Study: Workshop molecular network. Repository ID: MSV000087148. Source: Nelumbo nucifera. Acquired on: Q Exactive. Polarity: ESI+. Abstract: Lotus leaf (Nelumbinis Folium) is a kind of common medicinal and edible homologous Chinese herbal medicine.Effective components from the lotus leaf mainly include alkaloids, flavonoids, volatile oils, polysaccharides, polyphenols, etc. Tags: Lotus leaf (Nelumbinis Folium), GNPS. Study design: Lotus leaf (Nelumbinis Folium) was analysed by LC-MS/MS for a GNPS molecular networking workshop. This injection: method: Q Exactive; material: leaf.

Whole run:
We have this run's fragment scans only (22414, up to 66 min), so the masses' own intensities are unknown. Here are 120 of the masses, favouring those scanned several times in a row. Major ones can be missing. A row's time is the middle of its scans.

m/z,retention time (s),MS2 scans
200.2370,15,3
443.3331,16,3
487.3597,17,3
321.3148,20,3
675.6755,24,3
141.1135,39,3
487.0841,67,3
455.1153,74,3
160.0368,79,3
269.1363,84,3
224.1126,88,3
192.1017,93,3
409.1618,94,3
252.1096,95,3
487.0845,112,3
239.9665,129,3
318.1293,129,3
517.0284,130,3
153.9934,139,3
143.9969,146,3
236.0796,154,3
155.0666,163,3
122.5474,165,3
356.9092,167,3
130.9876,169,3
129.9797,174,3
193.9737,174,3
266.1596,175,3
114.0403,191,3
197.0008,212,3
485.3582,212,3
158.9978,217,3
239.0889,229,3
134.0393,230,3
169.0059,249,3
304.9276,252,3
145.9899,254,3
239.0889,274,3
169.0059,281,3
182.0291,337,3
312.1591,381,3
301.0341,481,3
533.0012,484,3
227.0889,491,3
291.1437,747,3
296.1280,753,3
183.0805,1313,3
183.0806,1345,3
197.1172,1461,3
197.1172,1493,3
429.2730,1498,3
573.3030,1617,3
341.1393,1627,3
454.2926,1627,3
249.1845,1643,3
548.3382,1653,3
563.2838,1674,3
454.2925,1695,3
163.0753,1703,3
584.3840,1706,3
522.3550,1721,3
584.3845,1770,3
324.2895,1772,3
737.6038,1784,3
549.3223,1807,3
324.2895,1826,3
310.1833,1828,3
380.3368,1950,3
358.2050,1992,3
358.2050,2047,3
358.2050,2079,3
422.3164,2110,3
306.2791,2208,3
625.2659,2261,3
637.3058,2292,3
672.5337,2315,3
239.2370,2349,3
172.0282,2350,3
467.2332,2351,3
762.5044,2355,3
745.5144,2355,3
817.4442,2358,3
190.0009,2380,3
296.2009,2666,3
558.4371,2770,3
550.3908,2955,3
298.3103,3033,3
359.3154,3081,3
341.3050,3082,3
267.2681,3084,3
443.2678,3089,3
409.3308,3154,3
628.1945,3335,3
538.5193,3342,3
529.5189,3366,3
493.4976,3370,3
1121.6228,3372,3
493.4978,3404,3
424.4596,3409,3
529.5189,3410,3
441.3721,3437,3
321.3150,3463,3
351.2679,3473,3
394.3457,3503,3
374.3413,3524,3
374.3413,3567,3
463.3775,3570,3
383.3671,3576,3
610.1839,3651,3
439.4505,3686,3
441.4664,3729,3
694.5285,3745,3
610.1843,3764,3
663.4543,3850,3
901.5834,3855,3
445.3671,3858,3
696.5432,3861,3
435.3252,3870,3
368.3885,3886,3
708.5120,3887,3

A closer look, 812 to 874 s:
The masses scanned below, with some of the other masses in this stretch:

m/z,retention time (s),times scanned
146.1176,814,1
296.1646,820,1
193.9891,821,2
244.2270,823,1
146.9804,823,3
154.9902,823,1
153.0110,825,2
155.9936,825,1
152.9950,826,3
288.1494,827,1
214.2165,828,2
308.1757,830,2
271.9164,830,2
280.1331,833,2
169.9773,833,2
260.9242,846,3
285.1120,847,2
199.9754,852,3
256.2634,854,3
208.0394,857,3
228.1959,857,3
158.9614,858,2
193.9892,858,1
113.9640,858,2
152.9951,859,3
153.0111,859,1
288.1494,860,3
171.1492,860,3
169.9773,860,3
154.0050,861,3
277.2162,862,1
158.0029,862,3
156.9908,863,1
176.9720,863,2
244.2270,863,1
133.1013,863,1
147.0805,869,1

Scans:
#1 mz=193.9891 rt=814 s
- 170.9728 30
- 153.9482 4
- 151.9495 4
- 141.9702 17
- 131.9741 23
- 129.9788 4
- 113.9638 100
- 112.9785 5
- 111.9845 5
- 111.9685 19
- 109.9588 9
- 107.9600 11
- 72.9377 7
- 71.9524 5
Likely inorganic or metal-containing ion.

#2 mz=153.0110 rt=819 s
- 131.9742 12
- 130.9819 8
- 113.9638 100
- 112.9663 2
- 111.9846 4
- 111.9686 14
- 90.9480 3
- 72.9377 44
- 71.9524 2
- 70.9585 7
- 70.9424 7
Likely inorganic or metal-containing ion.

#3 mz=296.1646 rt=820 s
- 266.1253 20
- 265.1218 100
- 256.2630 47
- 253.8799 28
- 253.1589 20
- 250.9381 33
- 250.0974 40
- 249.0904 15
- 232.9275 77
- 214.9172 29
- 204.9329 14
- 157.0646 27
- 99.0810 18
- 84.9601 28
The ion is C19H22NO2+. Some main peaks are unassigned, so the spectrum may be mixed.

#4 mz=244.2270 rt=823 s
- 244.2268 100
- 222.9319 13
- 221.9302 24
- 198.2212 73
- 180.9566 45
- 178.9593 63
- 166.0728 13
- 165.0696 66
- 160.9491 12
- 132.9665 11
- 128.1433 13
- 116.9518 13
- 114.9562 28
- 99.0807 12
C14H30NO2+; most likely C14H29NO2 as [M+H]+. No structure assigned. Some main peaks are unassigned, so the spectrum may be mixed.

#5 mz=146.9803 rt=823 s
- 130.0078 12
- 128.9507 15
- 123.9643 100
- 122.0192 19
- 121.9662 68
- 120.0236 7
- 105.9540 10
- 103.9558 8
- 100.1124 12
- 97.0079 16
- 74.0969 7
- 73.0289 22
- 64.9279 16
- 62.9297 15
No confident formula. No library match.

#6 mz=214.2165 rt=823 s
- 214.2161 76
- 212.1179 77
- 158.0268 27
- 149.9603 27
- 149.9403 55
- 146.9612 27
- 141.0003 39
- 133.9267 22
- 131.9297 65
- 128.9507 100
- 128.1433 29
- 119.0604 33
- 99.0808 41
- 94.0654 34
Best ion formula, uncertain: C13H28NO+. Some main peaks are unassigned, so the spectrum may be mixed.

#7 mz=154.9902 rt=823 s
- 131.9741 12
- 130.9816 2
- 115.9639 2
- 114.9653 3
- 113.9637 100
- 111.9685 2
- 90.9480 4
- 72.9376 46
Likely inorganic or metal-containing ion.

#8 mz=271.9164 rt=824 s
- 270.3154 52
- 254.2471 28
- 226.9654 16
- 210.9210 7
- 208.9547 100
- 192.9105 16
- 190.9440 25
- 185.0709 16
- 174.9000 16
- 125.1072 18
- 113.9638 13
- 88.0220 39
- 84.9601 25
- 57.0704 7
Likely inorganic or metal-containing ion.

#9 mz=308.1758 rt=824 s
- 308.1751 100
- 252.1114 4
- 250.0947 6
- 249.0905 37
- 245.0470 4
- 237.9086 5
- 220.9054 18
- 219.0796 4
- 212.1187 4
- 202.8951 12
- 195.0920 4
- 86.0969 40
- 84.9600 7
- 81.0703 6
Fragments with one fitting formula: 86.0969 C5H12N+, 81.0703 C6H9+. Possible markers: 86.0969 (leucine or isoleucine immonium). No confident formula. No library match.

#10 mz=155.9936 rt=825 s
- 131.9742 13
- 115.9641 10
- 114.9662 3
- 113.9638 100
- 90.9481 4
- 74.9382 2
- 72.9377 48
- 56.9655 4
Likely inorganic or metal-containing ion.

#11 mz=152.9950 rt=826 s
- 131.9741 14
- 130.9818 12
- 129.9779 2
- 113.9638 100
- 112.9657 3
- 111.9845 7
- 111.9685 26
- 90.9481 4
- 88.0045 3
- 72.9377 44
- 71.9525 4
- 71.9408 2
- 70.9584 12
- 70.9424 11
Likely inorganic or metal-containing ion.

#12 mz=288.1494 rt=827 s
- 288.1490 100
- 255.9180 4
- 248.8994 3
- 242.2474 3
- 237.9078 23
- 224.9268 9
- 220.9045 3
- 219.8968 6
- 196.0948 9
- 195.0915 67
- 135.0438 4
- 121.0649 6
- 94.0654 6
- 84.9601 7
C19H18N3+; most likely C19H17N3 as [M+H]+. No structure assigned.
Possible structures for C19H17N3 [M+H]+ (probability): C.I. Basic Red 9, N=C1C=CC(=C(c2ccc(N)cc2)c2ccc(N)cc2)C=C1: 36%; N=C1C=CC(=C(c2cccc(N)c2)c2cccc(N)c2)C=C1: 9%; Triphenylguanidine, c1ccc(N=C(Nc2ccccc2)Nc2ccccc2)cc1: 5%; other: 50%
Peak formulas, by exact mass: m/z 94.0654 C6H8N+; m/z 195.0915 C13H11N2+ loss of C6H7N; m/z 288.1490 precursor

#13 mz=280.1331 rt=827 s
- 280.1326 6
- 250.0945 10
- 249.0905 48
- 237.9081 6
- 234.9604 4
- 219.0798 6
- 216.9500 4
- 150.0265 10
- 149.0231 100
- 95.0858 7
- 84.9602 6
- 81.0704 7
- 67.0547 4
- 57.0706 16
The ion is C18H18NO2+. Some main peaks are unassigned, so the spectrum may be mixed.

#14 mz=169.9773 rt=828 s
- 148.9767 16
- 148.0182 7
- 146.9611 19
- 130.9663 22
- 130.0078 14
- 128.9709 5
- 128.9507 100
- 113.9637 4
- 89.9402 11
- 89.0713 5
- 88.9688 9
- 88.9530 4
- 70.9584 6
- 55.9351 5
Likely inorganic or metal-containing ion.

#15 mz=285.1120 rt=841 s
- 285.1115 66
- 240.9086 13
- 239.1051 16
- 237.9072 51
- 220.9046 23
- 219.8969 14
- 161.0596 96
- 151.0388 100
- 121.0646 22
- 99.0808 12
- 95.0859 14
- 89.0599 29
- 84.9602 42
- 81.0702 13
C17H17O4+; most likely C17H16O4 as [M+H]+. No structure assigned.
Peak formulas, by exact mass: m/z 81.0702 C6H9+; m/z 95.0859 C7H11+; m/z 99.0808 C6H11O+; m/z 121.0646 C8H9O+; m/z 151.0388 C8H7O3+; m/z 161.0596 C10H9O2+; m/z 285.1115 precursor

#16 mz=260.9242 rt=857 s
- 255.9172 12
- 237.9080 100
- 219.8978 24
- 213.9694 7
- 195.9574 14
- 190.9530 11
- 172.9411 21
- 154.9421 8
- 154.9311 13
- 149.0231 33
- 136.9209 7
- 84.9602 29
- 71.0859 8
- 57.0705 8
Likely inorganic or metal-containing ion.

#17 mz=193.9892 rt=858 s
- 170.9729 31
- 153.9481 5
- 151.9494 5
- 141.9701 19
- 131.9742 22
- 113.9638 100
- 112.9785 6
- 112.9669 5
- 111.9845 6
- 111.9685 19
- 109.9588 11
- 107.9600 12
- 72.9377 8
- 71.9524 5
Likely inorganic or metal-containing ion.

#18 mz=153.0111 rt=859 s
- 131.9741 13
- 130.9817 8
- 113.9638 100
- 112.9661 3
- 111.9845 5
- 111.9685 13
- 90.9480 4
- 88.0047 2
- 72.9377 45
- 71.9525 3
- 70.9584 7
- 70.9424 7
Likely inorganic or metal-containing ion.

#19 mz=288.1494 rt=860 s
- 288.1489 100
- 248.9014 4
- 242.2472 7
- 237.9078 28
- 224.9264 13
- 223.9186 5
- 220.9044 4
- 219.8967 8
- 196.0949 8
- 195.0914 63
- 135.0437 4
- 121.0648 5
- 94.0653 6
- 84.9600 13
C19H18N3+; most likely C19H17N3 as [M+H]+. No structure assigned.

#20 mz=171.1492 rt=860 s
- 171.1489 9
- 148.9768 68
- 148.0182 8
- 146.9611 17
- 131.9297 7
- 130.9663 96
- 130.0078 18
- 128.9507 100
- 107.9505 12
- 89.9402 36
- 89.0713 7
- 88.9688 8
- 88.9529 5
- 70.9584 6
Best ion formula, uncertain: C9H19N2O+. The call may need more than this one scan. Some main peaks are unassigned, so the spectrum may be mixed.

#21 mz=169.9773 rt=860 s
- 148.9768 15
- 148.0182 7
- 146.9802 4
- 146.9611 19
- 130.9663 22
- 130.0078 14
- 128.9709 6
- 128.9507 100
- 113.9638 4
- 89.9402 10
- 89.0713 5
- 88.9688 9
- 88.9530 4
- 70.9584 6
Likely inorganic or metal-containing ion.

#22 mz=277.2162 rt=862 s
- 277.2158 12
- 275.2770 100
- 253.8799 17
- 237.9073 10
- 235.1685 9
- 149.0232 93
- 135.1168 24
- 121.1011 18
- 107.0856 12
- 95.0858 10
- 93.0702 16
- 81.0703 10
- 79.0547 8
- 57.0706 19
The ion is C18H29O2+. Some main peaks are unassigned, so the spectrum may be mixed.

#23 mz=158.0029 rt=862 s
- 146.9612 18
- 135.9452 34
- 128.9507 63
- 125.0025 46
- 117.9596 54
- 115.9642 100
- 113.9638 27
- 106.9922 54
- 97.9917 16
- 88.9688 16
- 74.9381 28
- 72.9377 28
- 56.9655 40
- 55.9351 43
Likely inorganic or metal-containing ion.

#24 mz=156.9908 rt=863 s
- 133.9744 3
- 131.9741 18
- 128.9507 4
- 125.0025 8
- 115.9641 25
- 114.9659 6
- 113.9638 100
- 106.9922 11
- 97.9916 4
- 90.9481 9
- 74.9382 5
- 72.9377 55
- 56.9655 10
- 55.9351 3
Likely inorganic or metal-containing ion.

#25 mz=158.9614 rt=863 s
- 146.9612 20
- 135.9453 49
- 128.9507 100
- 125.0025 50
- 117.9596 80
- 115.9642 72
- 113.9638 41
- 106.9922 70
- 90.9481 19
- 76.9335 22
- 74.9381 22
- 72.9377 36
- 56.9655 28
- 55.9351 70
Likely salt cluster ion.

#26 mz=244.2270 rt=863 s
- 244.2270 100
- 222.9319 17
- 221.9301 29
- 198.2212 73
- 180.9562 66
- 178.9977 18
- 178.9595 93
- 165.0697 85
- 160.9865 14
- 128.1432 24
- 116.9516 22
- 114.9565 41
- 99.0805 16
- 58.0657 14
C14H30NO2+; most likely C14H29NO2 as [M+H]+. No structure assigned. Some main peaks are unassigned, so the spectrum may be mixed.

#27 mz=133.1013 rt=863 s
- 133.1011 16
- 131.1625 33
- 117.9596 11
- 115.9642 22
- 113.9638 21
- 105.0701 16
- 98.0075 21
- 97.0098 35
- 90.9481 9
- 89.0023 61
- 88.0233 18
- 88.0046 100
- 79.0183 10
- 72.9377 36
Best ion formula, uncertain: C10H13+. The call may need more than this one scan. Some main peaks are unassigned, so the spectrum may be mixed.

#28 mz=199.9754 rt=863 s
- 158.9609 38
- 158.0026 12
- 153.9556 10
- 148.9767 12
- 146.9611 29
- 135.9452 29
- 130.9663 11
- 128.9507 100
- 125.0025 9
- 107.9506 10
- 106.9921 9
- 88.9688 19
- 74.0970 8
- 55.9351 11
Likely inorganic or metal-containing ion.

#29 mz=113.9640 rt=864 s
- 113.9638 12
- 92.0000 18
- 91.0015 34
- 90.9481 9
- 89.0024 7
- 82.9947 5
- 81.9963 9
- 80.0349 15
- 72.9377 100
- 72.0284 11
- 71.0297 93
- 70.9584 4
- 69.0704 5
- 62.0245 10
Reads as iron adduct ion (FeC2H4NO+). A better scan would help confirm this.

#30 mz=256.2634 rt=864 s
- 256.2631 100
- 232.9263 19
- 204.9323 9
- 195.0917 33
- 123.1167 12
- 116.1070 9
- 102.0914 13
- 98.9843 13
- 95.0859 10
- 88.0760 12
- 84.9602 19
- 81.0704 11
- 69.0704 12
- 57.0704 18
The ion is C16H34NO+.

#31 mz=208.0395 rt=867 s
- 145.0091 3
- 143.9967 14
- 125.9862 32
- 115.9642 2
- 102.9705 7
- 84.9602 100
Likely inorganic or metal-containing ion.

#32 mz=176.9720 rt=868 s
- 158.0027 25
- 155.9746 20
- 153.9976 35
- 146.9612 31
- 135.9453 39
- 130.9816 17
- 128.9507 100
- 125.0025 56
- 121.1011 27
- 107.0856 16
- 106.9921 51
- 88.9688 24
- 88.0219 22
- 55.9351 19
Neutral losses: CH2O to 146.9612. No confident formula. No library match.

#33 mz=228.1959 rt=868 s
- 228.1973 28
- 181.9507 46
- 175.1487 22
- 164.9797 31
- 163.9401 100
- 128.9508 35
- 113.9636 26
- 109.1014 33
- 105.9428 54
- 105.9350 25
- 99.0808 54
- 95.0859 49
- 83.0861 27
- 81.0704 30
The ion is C13H26NO2+.

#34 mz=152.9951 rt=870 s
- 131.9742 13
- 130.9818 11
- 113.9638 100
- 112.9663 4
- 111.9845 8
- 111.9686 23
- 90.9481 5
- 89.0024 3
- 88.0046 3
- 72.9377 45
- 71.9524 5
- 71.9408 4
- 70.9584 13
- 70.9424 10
Likely inorganic or metal-containing ion.

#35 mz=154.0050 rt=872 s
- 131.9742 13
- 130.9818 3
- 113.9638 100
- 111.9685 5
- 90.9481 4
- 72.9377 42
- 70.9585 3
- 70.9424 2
Likely inorganic or metal-containing ion.

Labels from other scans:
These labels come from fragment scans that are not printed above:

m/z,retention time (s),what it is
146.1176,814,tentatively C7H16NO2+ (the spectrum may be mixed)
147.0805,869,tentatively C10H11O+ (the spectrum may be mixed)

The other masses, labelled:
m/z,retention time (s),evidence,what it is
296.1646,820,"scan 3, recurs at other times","probably C19H22NO2+ (the spectrum may be mixed) (perhaps background, or a peak's tail)"
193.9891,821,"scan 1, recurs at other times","probably an inorganic or metal-containing ion (perhaps background, or a peak's tail)"
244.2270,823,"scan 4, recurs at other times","probably C14H29NO2 [M+H]+ (the spectrum may be mixed) (perhaps background, or a peak's tail)"
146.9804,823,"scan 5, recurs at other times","unassigned (perhaps background, or a peak's tail)"
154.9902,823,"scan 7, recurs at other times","probably an inorganic or metal-containing ion (perhaps background, or a peak's tail)"
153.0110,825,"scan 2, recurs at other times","probably an inorganic or metal-containing ion (perhaps background, or a peak's tail)"
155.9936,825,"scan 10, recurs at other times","probably an inorganic or metal-containing ion (perhaps background, or a peak's tail)"
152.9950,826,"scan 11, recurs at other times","probably an inorganic or metal-containing ion (perhaps background, or a peak's tail)"
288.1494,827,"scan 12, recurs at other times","probably C19H17N3 [M+H]+ (perhaps background, or a peak's tail)"
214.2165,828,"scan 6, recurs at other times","tentatively C13H28NO+ (the spectrum may be mixed) (perhaps background, or a peak's tail)"
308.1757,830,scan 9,unassigned
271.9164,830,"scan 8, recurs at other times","probably an inorganic or metal-containing ion (perhaps background, or a peak's tail)"
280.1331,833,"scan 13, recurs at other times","probably C18H18NO2+ (the spectrum may be mixed) (perhaps background, or a peak's tail)"
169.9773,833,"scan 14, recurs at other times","probably an inorganic or metal-containing ion (perhaps background, or a peak's tail)"
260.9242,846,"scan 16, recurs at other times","probably an inorganic or metal-containing ion (perhaps background, or a peak's tail)"
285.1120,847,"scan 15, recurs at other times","probably C17H16O4 [M+H]+ (perhaps background, or a peak's tail)"
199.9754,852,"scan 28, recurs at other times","probably an inorganic or metal-containing ion (perhaps background, or a peak's tail)"
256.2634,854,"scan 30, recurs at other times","probably C16H34NO+ (perhaps background, or a peak's tail)"
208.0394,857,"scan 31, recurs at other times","probably an inorganic or metal-containing ion (perhaps background, or a peak's tail)"
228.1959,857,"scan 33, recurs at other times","probably C13H26NO2+ (perhaps background, or a peak's tail)"
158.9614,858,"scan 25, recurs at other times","probably a salt cluster ion (perhaps background, or a peak's tail)"
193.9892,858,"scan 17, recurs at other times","probably an inorganic or metal-containing ion (perhaps background, or a peak's tail)"
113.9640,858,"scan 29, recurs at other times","probably an iron adduct ion (perhaps background, or a peak's tail)"
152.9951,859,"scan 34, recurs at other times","probably an inorganic or metal-containing ion (perhaps background, or a peak's tail)"
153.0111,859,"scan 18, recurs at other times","probably an inorganic or metal-containing ion (perhaps background, or a peak's tail)"
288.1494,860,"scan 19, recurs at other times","probably C19H17N3 [M+H]+ (perhaps background, or a peak's tail)"
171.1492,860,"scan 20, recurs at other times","tentatively C9H19N2O+ (the spectrum may be mixed) (perhaps background, or a peak's tail)"
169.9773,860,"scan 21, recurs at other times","probably an inorganic or metal-containing ion (perhaps background, or a peak's tail)"
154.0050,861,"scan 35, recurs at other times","probably an inorganic or metal-containing ion (perhaps background, or a peak's tail)"
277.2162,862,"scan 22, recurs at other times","probably C18H29O2+ (the spectrum may be mixed) (perhaps background, or a peak's tail)"
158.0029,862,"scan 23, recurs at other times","probably an inorganic or metal-containing ion (perhaps background, or a peak's tail)"
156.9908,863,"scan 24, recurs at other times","probably an inorganic or metal-containing ion (perhaps background, or a peak's tail)"
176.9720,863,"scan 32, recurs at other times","unassigned (perhaps background, or a peak's tail)"
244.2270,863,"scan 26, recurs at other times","probably C14H29NO2 [M+H]+ (the spectrum may be mixed) (perhaps background, or a peak's tail)"
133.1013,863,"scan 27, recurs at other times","tentatively C10H13+ (the spectrum may be mixed) (perhaps background, or a peak's tail)"